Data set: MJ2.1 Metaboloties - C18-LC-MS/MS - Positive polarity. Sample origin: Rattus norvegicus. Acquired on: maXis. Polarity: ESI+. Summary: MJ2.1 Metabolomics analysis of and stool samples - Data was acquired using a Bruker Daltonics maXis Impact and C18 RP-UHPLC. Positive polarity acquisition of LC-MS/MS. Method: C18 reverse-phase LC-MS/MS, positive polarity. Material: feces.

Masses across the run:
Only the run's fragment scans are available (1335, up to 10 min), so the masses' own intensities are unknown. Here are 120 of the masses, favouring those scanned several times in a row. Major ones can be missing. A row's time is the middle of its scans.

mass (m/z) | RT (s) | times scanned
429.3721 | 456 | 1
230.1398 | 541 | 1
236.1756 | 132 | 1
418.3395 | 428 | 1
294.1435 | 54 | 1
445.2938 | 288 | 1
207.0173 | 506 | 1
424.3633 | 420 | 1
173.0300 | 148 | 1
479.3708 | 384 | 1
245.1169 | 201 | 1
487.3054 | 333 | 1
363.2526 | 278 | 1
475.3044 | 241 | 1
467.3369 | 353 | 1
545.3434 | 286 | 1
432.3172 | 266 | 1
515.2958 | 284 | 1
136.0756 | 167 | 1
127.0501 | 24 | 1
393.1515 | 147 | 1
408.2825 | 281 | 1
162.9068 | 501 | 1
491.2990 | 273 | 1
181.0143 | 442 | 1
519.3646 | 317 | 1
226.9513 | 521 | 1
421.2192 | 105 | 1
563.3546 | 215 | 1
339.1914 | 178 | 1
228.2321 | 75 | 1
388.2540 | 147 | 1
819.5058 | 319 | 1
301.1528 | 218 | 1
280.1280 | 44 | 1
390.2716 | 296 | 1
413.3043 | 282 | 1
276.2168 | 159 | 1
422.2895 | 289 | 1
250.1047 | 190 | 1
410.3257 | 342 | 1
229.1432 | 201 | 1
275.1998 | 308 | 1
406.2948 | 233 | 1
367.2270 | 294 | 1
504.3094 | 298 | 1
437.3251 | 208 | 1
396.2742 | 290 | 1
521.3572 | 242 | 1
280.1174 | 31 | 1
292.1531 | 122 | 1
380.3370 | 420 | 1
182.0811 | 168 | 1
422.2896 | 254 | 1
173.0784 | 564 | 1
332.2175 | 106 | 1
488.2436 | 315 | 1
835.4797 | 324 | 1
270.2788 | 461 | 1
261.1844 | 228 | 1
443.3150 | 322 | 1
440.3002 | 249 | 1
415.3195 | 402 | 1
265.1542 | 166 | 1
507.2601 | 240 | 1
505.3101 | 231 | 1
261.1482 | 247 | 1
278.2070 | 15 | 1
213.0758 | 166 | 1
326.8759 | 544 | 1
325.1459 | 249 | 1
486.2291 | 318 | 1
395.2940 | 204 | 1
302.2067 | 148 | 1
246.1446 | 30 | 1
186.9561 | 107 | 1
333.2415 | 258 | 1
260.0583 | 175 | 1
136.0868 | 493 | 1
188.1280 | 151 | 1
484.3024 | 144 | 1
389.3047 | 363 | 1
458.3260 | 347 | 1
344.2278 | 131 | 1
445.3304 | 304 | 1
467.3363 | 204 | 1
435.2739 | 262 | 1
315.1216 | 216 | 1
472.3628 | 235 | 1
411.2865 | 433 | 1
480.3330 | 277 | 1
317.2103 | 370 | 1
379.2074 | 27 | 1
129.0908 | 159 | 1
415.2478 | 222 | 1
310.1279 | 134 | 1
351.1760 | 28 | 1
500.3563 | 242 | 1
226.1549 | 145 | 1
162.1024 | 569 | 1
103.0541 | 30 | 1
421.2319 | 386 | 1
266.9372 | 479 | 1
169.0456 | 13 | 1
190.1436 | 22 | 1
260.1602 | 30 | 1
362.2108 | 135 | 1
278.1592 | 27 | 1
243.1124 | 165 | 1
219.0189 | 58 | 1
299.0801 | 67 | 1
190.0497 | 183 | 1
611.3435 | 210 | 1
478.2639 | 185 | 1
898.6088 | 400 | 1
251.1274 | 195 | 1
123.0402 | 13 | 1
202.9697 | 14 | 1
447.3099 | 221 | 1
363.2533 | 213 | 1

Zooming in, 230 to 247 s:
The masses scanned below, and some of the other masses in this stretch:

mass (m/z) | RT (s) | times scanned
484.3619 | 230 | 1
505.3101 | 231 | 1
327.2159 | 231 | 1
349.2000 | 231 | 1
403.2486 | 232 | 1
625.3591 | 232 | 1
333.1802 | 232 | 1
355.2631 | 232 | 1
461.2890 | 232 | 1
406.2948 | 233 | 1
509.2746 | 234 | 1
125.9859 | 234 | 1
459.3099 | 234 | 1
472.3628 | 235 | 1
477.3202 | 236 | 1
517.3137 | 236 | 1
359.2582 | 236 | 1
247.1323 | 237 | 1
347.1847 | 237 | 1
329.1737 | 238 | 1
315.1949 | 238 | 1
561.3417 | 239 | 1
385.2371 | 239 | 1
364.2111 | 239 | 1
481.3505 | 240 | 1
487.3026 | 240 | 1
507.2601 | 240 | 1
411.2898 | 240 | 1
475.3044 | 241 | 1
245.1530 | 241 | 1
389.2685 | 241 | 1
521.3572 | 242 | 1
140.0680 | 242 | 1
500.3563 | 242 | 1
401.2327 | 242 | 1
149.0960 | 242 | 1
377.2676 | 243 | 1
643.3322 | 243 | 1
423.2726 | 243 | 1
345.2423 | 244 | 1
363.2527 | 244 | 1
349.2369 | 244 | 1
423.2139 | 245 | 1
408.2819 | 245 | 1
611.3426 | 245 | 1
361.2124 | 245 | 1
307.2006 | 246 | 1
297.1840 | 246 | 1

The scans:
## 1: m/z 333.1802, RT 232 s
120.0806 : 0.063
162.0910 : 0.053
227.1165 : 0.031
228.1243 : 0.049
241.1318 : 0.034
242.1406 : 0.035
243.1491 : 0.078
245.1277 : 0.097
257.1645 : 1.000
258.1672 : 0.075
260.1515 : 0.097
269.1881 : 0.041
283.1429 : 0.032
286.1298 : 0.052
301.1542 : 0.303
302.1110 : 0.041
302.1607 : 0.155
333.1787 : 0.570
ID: Mass differences fit CH4O to 301.1542. Candidate ion formulas, none certain: C18H25N2O4+ 0.58. If right, neutral C18H24N2O4, [M+H]+. Assuming C18H25N2O4+: assigned product ions: 301.1542 C17H21N2O3+, 257.1645 C16H21N2O+, 245.1277 C14H17N2O2+, 243.1491 C15H19N2O+, 162.0910 C10H12NO+, 120.0806 C8H10N+.

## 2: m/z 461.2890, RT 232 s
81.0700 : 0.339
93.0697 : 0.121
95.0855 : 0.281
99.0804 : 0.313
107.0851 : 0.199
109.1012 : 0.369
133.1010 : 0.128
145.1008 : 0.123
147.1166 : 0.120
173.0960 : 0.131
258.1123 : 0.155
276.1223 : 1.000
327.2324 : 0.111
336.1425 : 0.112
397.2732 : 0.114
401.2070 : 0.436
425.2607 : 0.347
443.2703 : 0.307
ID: The ion is C27H41O6+. This scan alone may not settle the call. Estimated probability 0.93.
Peak assignments: 81.0700: C6H9+; 93.0697: C7H9+; 95.0855: C7H11+; 99.0804: C6H11O+; 107.0851: C8H11+; 109.1012: C8H13+; 133.1010: C10H13+; 145.1008: C11H13+; 147.1166: C11H15+; 173.0960: C12H13O+; 327.2324: C22H31O2+; 397.2732: C26H37O3+ loss of CH2O2 + H2O
Structure candidates for C27H40O6 [M+H]+, most likely first: Lucidenic acid N, CC(CCC(=O)O)C1CC(=O)C2(C)C3=C(C(=O)CC12C)C1(C)CCC(O)C(C)(C)C1CC3O 0.11; other 0.89

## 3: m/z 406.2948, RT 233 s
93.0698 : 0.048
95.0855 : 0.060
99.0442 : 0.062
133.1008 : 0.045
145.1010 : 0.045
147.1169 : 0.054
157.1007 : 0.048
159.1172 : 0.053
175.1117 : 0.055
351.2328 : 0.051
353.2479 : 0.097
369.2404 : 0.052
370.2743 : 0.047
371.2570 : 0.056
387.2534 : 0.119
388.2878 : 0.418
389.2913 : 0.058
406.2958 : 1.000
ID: Likely formula C24H36O4 ([M+NH4]+, ion C24H40NO4+). Estimated probability 0.77. Likely class: Steroids and steroid derivatives. This scan alone may not settle the call.
Peak assignments: 93.0698: C7H9+; 95.0855: C7H11+; 99.0442: C5H7O2+; 133.1008: C10H13+; 145.1010: C11H13+; 147.1169: C11H15+; 157.1007: C12H13+; 159.1172: C12H15+; 175.1117: C12H15O+; 353.2479: C24H33O2+ loss of 2 H2O + NH3; 370.2743: C24H36NO2+ loss of 2 H2O; 371.2570: C24H35O3+ loss of H2O + NH3; 406.2958: C24H40NO4+ (precursor)

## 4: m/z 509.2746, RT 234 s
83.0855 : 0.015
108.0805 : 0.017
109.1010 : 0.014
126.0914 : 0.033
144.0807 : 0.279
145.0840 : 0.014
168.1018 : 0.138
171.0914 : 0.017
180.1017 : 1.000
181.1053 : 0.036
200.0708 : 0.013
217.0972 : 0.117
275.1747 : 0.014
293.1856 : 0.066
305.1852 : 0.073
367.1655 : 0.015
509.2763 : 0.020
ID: Fragments with one fitting formula: 144.0807 C10H10N+. Candidate ion formulas, none certain: C28H37N4O5+ 0.15.

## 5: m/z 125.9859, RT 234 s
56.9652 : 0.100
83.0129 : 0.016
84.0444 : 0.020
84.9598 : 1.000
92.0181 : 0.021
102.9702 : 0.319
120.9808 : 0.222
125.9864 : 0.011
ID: Reads as calcium adduct ion (CaC3H4NO2+). Estimated probability 0.65.

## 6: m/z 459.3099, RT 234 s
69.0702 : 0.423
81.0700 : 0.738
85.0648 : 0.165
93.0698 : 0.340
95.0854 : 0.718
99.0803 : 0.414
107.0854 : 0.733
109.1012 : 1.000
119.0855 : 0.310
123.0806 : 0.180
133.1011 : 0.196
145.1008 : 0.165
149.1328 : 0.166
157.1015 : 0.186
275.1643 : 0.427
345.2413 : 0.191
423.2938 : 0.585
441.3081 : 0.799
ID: Ion formula probably C28H43O5+. This scan alone may not settle the call. Estimated probability 0.85.
Peak assignments: 69.0702: C5H9+; 81.0700: C6H9+; 85.0648: C5H9O+; 93.0698: C7H9+; 95.0854: C7H11+; 99.0803: C6H11O+; 107.0854: C8H11+; 109.1012: C8H13+; 119.0855: C9H11+; 123.0806: C8H11O+; 133.1011: C10H13+; 145.1008: C11H13+; 149.1328: C11H17+; 157.1015: C12H13+; 275.1643: C17H23O3+; 345.2413: C22H33O3+

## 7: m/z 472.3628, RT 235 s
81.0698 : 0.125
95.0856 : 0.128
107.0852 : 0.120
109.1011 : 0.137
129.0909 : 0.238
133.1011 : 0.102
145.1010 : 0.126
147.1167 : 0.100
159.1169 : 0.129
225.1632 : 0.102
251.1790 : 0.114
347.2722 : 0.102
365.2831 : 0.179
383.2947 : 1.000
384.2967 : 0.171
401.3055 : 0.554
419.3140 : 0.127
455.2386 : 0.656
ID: Likely formula C26H46O6 ([M+NH4]+, ion C26H50NO6+). Estimated probability 0.97. Likely class: Steroids and steroid derivatives.
Peak assignments: 81.0698: C6H9+; 95.0856: C7H11+; 107.0852: C8H11+; 109.1011: C8H13+; 129.0909: C7H13O2+; 133.1011: C10H13+; 145.1010: C11H13+; 147.1167: C11H15+; 159.1169: C12H15+; 225.1632: C17H21+; 251.1790: C19H23+; 383.2947: C26H39O2+; 401.3055: C26H41O3+; 419.3140: C26H43O4+ loss of 2 H2O + NH3

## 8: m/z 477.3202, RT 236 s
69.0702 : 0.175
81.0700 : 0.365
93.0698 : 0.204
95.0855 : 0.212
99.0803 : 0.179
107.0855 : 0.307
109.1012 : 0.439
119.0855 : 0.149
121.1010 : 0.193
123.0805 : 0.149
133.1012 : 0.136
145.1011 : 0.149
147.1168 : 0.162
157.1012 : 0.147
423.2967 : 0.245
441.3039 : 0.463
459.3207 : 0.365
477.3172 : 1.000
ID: Likely formula C26H46O6 ([M+Na]+, ion C26H46NaO6+). Estimated probability 0.87. Likely class: Steroids and steroid derivatives. This ion alone may not settle the call.
Peak assignments: 69.0702: C5H9+; 81.0700: C6H9+; 93.0698: C7H9+; 95.0855: C7H11+; 99.0803: C6H11O+; 107.0855: C8H11+; 109.1012: C8H13+; 119.0855: C9H11+; 121.1010: C9H13+; 123.0805: C8H11O+; 133.1012: C10H13+; 145.1011: C11H13+; 147.1168: C11H15+; 157.1012: C12H13+; 477.3172: C26H46NaO6+ (precursor)

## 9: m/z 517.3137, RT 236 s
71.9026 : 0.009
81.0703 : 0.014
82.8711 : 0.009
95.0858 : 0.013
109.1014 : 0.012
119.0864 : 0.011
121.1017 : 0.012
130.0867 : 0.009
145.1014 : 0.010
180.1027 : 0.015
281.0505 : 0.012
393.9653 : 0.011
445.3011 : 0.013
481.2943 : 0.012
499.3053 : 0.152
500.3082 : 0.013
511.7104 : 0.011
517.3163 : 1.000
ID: Ion formula probably C28H46NaO7+.

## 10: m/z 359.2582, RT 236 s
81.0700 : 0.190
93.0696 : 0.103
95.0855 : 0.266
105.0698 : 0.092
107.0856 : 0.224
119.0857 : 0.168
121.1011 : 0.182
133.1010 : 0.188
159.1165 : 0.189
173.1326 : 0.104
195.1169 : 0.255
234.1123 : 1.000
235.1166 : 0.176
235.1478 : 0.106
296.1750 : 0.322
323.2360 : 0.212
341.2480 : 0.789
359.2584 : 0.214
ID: The ion is C23H35O3+. Estimated probability 0.94.
Peak assignments: 81.0700: C6H9+; 93.0696: C7H9+; 95.0855: C7H11+; 105.0698: C8H9+; 107.0856: C8H11+; 119.0857: C9H11+; 121.1011: C9H13+; 133.1010: C10H13+; 159.1165: C12H15+; 173.1326: C13H17+; 195.1169: C15H15+; 323.2360: C23H31O+ loss of 2 H2O; 341.2480: C23H33O2+ loss of H2O; 359.2584: C23H35O3+ (precursor)

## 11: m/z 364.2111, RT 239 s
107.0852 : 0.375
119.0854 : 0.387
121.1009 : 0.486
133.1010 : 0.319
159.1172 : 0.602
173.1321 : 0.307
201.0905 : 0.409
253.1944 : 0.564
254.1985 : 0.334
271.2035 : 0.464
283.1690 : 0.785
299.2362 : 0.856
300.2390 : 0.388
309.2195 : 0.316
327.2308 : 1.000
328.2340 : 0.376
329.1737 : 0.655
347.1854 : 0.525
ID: Likely formula C20H26O5 ([M+NH4]+, ion C20H30NO5+). Estimated probability 0.97.
Peak assignments: 107.0852: C8H11+; 119.0854: C9H11+; 121.1009: C9H13+; 133.1010: C10H13+; 159.1172: C12H15+; 173.1321: C13H17+; 201.0905: C13H13O2+; 253.1944: C19H25+; 283.1690: C19H23O2+; 329.1737: C20H25O4+ loss of H2O + NH3; 347.1854: C20H27O5+ loss of NH3

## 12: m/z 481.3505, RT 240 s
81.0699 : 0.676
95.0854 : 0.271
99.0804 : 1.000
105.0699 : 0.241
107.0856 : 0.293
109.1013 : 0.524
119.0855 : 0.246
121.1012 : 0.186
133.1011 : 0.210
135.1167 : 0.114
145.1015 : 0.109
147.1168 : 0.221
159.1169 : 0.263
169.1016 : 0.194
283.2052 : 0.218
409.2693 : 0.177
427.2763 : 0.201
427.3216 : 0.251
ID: Likely formula C28H48O6 ([M+H]+, ion C28H49O6+). Estimated probability 0.75.
Peak assignments: 81.0699: C6H9+; 95.0854: C7H11+; 99.0804: C6H11O+; 105.0699: C8H9+; 107.0856: C8H11+; 109.1013: C8H13+; 119.0855: C9H11+; 121.1012: C9H13+; 133.1011: C10H13+; 135.1167: C10H15+; 145.1015: C11H13+; 147.1168: C11H15+; 159.1169: C12H15+; 169.1016: C13H13+; 427.3216: C28H43O3+ loss of 3 H2O
Structure candidates for C28H48O6 [M+H]+, most likely first: Brassinolide, CC(C)C(C)C(O)C(O)C(C)C1CCC2C3COC(=O)C4CC(O)C(O)CC4(C)C3CCC12C 0.08; CC1CC2(C)C(CC1O)C(=O)CC1C2CCC2(C)C(C(C)(O)C(O)CCC(C)(C)O)CCC12O 0.04; other 0.88

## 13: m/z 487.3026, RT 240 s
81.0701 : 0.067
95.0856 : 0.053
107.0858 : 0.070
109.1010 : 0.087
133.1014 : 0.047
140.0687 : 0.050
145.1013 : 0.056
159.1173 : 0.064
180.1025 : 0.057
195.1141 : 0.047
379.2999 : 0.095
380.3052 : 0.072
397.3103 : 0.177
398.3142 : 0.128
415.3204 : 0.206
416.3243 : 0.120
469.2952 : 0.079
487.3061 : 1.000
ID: Fragments with one fitting formula: 159.1173 C12H15+, 145.1013 C11H13+, 133.1014 C10H13+, 109.1010 C8H13+, 107.0858 C8H11+, 95.0856 C7H11+, 81.0701 C6H9+.

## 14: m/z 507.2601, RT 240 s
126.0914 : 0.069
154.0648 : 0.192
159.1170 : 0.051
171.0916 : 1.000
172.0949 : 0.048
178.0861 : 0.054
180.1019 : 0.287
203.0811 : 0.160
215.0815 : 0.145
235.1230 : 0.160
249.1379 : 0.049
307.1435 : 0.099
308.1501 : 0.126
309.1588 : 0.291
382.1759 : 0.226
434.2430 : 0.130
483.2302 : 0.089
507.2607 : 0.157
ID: Ion formula probably C28H35N4O5+. Estimated probability 0.54.
Peak assignments: 126.0914: C7H12NO+; 154.0648: C11H8N+; 159.1170: C12H15+; 171.0916: C11H11N2+; 178.0861: C10H12NO2+; 180.1019: C10H14NO2+; 203.0811: C11H11N2O2+; 215.0815: C12H11N2O2+; 235.1230: C16H15N2+; 249.1379: C17H17N2+; 307.1435: C19H19N2O2+; 308.1501: C16H22NO5+; 309.1588: C19H21N2O2+; 382.1759: C21H24N3O4+; 434.2430: C26H32N3O3+ loss of C2H3NO2; 507.2607: C28H35N4O5+ (precursor)

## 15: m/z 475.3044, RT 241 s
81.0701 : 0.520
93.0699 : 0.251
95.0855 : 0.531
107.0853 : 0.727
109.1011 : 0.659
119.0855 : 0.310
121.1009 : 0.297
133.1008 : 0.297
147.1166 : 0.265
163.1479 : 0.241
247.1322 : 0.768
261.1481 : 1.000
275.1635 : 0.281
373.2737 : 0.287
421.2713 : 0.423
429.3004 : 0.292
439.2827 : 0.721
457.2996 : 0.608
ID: The ion is C28H43O6+. Estimated probability 0.93.
Peak assignments: 81.0701: C6H9+; 93.0699: C7H9+; 95.0855: C7H11+; 107.0853: C8H11+; 109.1011: C8H13+; 119.0855: C9H11+; 121.1009: C9H13+; 133.1008: C10H13+; 147.1166: C11H15+; 163.1479: C12H19+; 247.1322: C15H19O3+; 261.1481: C16H21O3+; 275.1635: C17H23O3+; 373.2737: C24H37O3+; 429.3004: C27H41O4+ loss of CH2O2; 439.2827: C28H39O4+ loss of 2 H2O

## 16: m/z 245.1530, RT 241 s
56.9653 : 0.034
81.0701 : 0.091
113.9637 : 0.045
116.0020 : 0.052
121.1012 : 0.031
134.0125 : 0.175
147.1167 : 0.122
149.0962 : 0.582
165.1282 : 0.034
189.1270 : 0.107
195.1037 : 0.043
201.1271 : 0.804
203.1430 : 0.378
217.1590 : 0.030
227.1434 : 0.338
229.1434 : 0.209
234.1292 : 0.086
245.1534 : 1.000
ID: The ion is C16H21O2+. Estimated probability 0.98.
Peak assignments: 81.0701: C6H9+; 147.1167: C11H15+ loss of C5H6O2; 149.0962: C10H13O+ loss of C6H8O; 165.1282: C11H17O+ loss of C5H4O; 189.1270: C13H17O+ loss of C3H4O; 201.1271: C14H17O+ loss of C2H4O; 203.1430: C14H19O+ loss of C2H2O; 227.1434: C16H19O+ loss of H2O; 245.1534: C16H21O2+ (precursor)

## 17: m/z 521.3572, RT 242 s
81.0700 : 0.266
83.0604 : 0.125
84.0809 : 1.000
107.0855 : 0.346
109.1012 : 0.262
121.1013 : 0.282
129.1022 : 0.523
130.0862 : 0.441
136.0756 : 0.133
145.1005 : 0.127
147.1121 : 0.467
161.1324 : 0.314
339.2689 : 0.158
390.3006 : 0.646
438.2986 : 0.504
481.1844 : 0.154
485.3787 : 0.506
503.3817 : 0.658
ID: Ion formula probably C29H49N2O6+. Estimated probability 0.80.
Peak assignments: 81.0700: C6H9+; 83.0604: C4H7N2+; 84.0809: C5H10N+; 107.0855: C8H11+; 109.1012: C8H13+; 121.1013: C9H13+; 129.1022: C6H13N2O+; 130.0862: C6H12NO2+; 136.0756: C8H10NO+; 145.1005: C11H13+; 147.1121: C6H15N2O2+; 161.1324: C12H17+; 339.2689: C24H35O+; 390.3006: C24H40NO3+; 438.2986: C28H40NO3+

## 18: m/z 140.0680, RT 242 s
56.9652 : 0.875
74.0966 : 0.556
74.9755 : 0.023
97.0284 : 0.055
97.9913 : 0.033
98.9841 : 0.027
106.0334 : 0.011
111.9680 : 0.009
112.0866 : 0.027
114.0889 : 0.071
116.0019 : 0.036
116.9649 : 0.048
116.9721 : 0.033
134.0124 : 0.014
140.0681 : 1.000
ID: No confident match or formula.

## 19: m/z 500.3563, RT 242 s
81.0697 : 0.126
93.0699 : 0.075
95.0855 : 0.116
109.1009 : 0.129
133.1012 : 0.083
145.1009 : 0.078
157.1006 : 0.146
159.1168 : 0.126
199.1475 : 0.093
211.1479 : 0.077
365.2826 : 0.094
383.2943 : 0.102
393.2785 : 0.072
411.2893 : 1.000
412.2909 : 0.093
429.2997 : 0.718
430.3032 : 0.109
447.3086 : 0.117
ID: Likely formula C27H46O7 ([M+NH4]+, ion C27H50NO7+). Estimated probability 0.96. Likely class: Steroids and steroid derivatives.
Peak assignments: 81.0697: C6H9+; 93.0699: C7H9+; 95.0855: C7H11+; 109.1009: C8H13+; 133.1012: C10H13+; 145.1009: C11H13+; 157.1006: C12H13+; 159.1168: C12H15+; 199.1475: C15H19+; 211.1479: C16H19+; 365.2826: C26H37O+; 383.2943: C26H39O2+; 411.2893: C27H39O3+; 429.2997: C27H41O4+; 447.3086: C27H43O5+ loss of 2 H2O + NH3

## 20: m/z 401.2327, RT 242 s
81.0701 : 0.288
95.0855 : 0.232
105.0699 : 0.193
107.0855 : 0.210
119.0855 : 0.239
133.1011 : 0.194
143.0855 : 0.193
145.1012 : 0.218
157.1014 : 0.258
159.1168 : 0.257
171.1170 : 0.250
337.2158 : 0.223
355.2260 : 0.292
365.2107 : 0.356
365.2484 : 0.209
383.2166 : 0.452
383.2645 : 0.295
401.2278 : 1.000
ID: Mass differences fit 2 H2O to 365.2107, CH2O2 + H2O to 337.2158. Fragments with one fitting formula: 171.1170 C13H15+, 159.1168 C12H15+, 157.1014 C12H13+, 145.1012 C11H13+, 143.0855 C11H11+, 133.1011 C10H13+, 119.0855 C9H11+, 107.0855 C8H11+, 105.0699 C8H9+, 95.0855 C7H11+, 81.0701 C6H9+.

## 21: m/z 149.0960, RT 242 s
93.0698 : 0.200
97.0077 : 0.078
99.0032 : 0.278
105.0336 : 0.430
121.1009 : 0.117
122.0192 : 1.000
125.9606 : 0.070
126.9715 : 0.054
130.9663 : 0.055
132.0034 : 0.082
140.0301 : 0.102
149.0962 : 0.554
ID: The ion is C10H13O+.

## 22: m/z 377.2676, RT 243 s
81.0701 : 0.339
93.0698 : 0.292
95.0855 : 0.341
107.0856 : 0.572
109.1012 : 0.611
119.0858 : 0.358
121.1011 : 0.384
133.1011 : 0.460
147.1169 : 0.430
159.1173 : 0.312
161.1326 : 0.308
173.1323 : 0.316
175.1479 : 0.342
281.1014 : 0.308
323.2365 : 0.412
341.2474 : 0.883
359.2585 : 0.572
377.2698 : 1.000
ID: Level 3: related to the [M+H-H2O]+ ion of Deoxycholic acid, CC(CCC(=O)O)C1CCC2C3CCC4CC(O)CCC4(C)C3CC(O)C12C, with +O -CH2 (+1.9793 Da). Ion formula C23H37O4+. The formula is firmer than the structure.
Peak assignments: 81.0701: C6H9+; 93.0698: C7H9+; 95.0855: C7H11+; 107.0856: C8H11+; 109.1012: C8H13+; 119.0858: C9H11+; 121.1011: C9H13+; 133.1011: C10H13+; 147.1169: C11H15+; 159.1173: C12H15+; 161.1326: C12H17+; 173.1323: C13H17+; 175.1479: C13H19+; 323.2365: C23H31O+ loss of 3 H2O; 341.2474: C23H33O2+ loss of 2 H2O; 359.2585: C23H35O3+ loss of H2O; 377.2698: C23H37O4+ (precursor)

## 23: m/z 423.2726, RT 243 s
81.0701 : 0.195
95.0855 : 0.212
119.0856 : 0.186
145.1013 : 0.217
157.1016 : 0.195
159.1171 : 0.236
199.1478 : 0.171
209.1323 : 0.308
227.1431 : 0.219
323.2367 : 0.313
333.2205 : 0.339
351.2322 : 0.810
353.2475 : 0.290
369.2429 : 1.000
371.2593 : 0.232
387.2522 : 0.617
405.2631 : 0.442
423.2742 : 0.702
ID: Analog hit: 3-alpha-7-beta-12-keto | CC(CCC(=O)O)C1CCC2C3C(O)CC4CC(O)CCC4(C)C3CC(=O)C12C | [M+H]+ | delta +15.9949 | +O. That gives C24H38O6 ([M+H]+). The link is tentative.
Peak assignments: 81.0701: C6H9+; 95.0855: C7H11+; 119.0856: C9H11+; 145.1013: C11H13+; 157.1016: C12H13+; 159.1171: C12H15+; 199.1478: C15H19+; 209.1323: C16H17+; 227.1431: C16H19O+; 323.2367: C23H31O+; 333.2205: C24H29O+; 351.2322: C24H31O2+; 369.2429: C24H33O3+ loss of 3 H2O; 387.2522: C24H35O4+ loss of 2 H2O; 405.2631: C24H37O5+ loss of H2O; 423.2742: C24H39O6+ (precursor)

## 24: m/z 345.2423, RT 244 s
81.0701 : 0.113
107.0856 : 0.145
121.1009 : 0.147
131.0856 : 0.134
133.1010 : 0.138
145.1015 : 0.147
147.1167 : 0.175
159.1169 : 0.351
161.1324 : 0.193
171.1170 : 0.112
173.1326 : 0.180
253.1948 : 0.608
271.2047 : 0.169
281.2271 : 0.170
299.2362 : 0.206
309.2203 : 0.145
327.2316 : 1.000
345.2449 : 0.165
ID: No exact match. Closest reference: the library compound, CC1(C(=O)O)CCCC2(C)C1CCC13CC(CCC21)C1(CO)OC31 ([M+H-H2O]+ 317.2111), shifted by +28.0313 (+C2H4). Ion formula C22H33O3+. Treat the relationship as a lead only.
Peak assignments: 81.0701: C6H9+; 107.0856: C8H11+; 121.1009: C9H13+; 131.0856: C10H11+; 133.1010: C10H13+; 145.1015: C11H13+; 147.1167: C11H15+; 159.1169: C12H15+; 161.1324: C12H17+; 171.1170: C13H15+; 173.1326: C13H17+; 253.1948: C19H25+ loss of C3H8O3; 271.2047: C19H27O+ loss of C3H6O2; 281.2271: C21H29+ loss of CH2O2 + H2O; 299.2362: C21H31O+ loss of CH2O2; 309.2203: C22H29O+ loss of 2 H2O; 327.2316: C22H31O2+ loss of H2O; 345.2449: C22H33O3+ (precursor)

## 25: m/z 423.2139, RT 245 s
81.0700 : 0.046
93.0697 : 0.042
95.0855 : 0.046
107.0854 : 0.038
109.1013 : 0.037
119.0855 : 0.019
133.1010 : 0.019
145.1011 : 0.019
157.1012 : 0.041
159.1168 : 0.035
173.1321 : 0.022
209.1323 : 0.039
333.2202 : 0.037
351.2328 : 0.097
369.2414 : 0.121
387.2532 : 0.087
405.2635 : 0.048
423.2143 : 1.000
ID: The ion is C24H32NaO5+. This ion alone may not settle the call. Estimated probability 0.90.
Peak assignments: 81.0700: C6H9+; 93.0697: C7H9+; 95.0855: C7H11+; 107.0854: C8H11+; 109.1013: C8H13+; 119.0855: C9H11+; 133.1010: C10H13+; 145.1011: C11H13+; 157.1012: C12H13+; 159.1168: C12H15+; 173.1321: C13H17+; 209.1323: C16H17+; 423.2143: C24H32NaO5+ (precursor)

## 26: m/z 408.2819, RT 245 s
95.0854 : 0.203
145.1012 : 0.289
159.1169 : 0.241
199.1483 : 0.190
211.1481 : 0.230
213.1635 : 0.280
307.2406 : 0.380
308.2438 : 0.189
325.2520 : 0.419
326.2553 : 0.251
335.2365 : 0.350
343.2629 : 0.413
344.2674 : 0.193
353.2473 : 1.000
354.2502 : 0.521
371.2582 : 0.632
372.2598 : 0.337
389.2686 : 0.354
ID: Mass differences fit 3 H2O to 354.2502. Fragments with one fitting formula: 159.1169 C12H15+, 145.1012 C11H13+, 95.0854 C7H11+.

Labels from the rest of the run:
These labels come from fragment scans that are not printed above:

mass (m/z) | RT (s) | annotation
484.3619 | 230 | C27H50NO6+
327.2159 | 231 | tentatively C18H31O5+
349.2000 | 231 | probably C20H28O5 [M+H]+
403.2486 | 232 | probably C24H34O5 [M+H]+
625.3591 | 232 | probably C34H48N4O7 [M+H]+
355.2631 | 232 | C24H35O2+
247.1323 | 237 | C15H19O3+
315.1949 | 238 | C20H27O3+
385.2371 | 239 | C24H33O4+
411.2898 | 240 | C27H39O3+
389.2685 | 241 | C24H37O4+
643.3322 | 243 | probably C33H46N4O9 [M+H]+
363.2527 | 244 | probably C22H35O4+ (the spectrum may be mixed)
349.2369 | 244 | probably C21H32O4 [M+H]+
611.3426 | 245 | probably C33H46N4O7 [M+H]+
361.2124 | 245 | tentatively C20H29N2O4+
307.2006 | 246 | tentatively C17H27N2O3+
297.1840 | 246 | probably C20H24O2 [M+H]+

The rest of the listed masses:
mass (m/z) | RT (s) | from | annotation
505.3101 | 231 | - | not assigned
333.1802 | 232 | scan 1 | not assigned
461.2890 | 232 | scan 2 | probably C27H41O6+
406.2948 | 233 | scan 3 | probably C24H36O4 [M+NH4]+
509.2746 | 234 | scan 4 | not assigned
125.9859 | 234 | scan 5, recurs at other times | probably a calcium adduct ion (perhaps background, or a peak's tail)
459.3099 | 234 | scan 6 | tentatively C28H43O5+
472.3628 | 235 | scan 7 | probably C26H46O6 [M+NH4]+
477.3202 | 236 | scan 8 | probably C26H46O6 [M+Na]+
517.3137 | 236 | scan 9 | tentatively C28H46NaO7+
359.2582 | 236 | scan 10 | C23H35O3+
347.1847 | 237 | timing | probably [M+H]+ of the molecule that gives 364.2111 (C20H26O5)
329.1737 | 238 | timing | probably [M+H-H2O]+ of the molecule that gives 364.2111 (C20H26O5)
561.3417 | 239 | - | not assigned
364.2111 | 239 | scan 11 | probably C20H26O5 [M+NH4]+
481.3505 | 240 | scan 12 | probably C28H48O6 [M+H]+
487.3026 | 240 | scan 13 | not assigned
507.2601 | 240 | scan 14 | tentatively C28H35N4O5+
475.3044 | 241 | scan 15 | C28H43O6+
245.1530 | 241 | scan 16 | C16H21O2+
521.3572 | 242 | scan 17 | tentatively C29H49N2O6+
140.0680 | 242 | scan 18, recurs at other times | not assigned (perhaps background, or a peak's tail)
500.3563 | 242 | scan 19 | probably C27H46O7 [M+NH4]+
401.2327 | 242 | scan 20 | not assigned
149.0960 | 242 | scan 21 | probably C10H13O+
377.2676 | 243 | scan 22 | C23H37O4+
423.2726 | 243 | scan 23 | probably C24H38O6 [M+H]+
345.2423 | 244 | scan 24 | C22H33O3+
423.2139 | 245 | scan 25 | probably C24H32NaO5+
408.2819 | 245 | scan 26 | not assigned

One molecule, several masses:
- At 239 s, 3 masses probably come from one molecule, C20H26O5: 364.2111 [M+NH4]+, 347.1847 [M+H]+ and 329.1737 [M+H-H2O]+.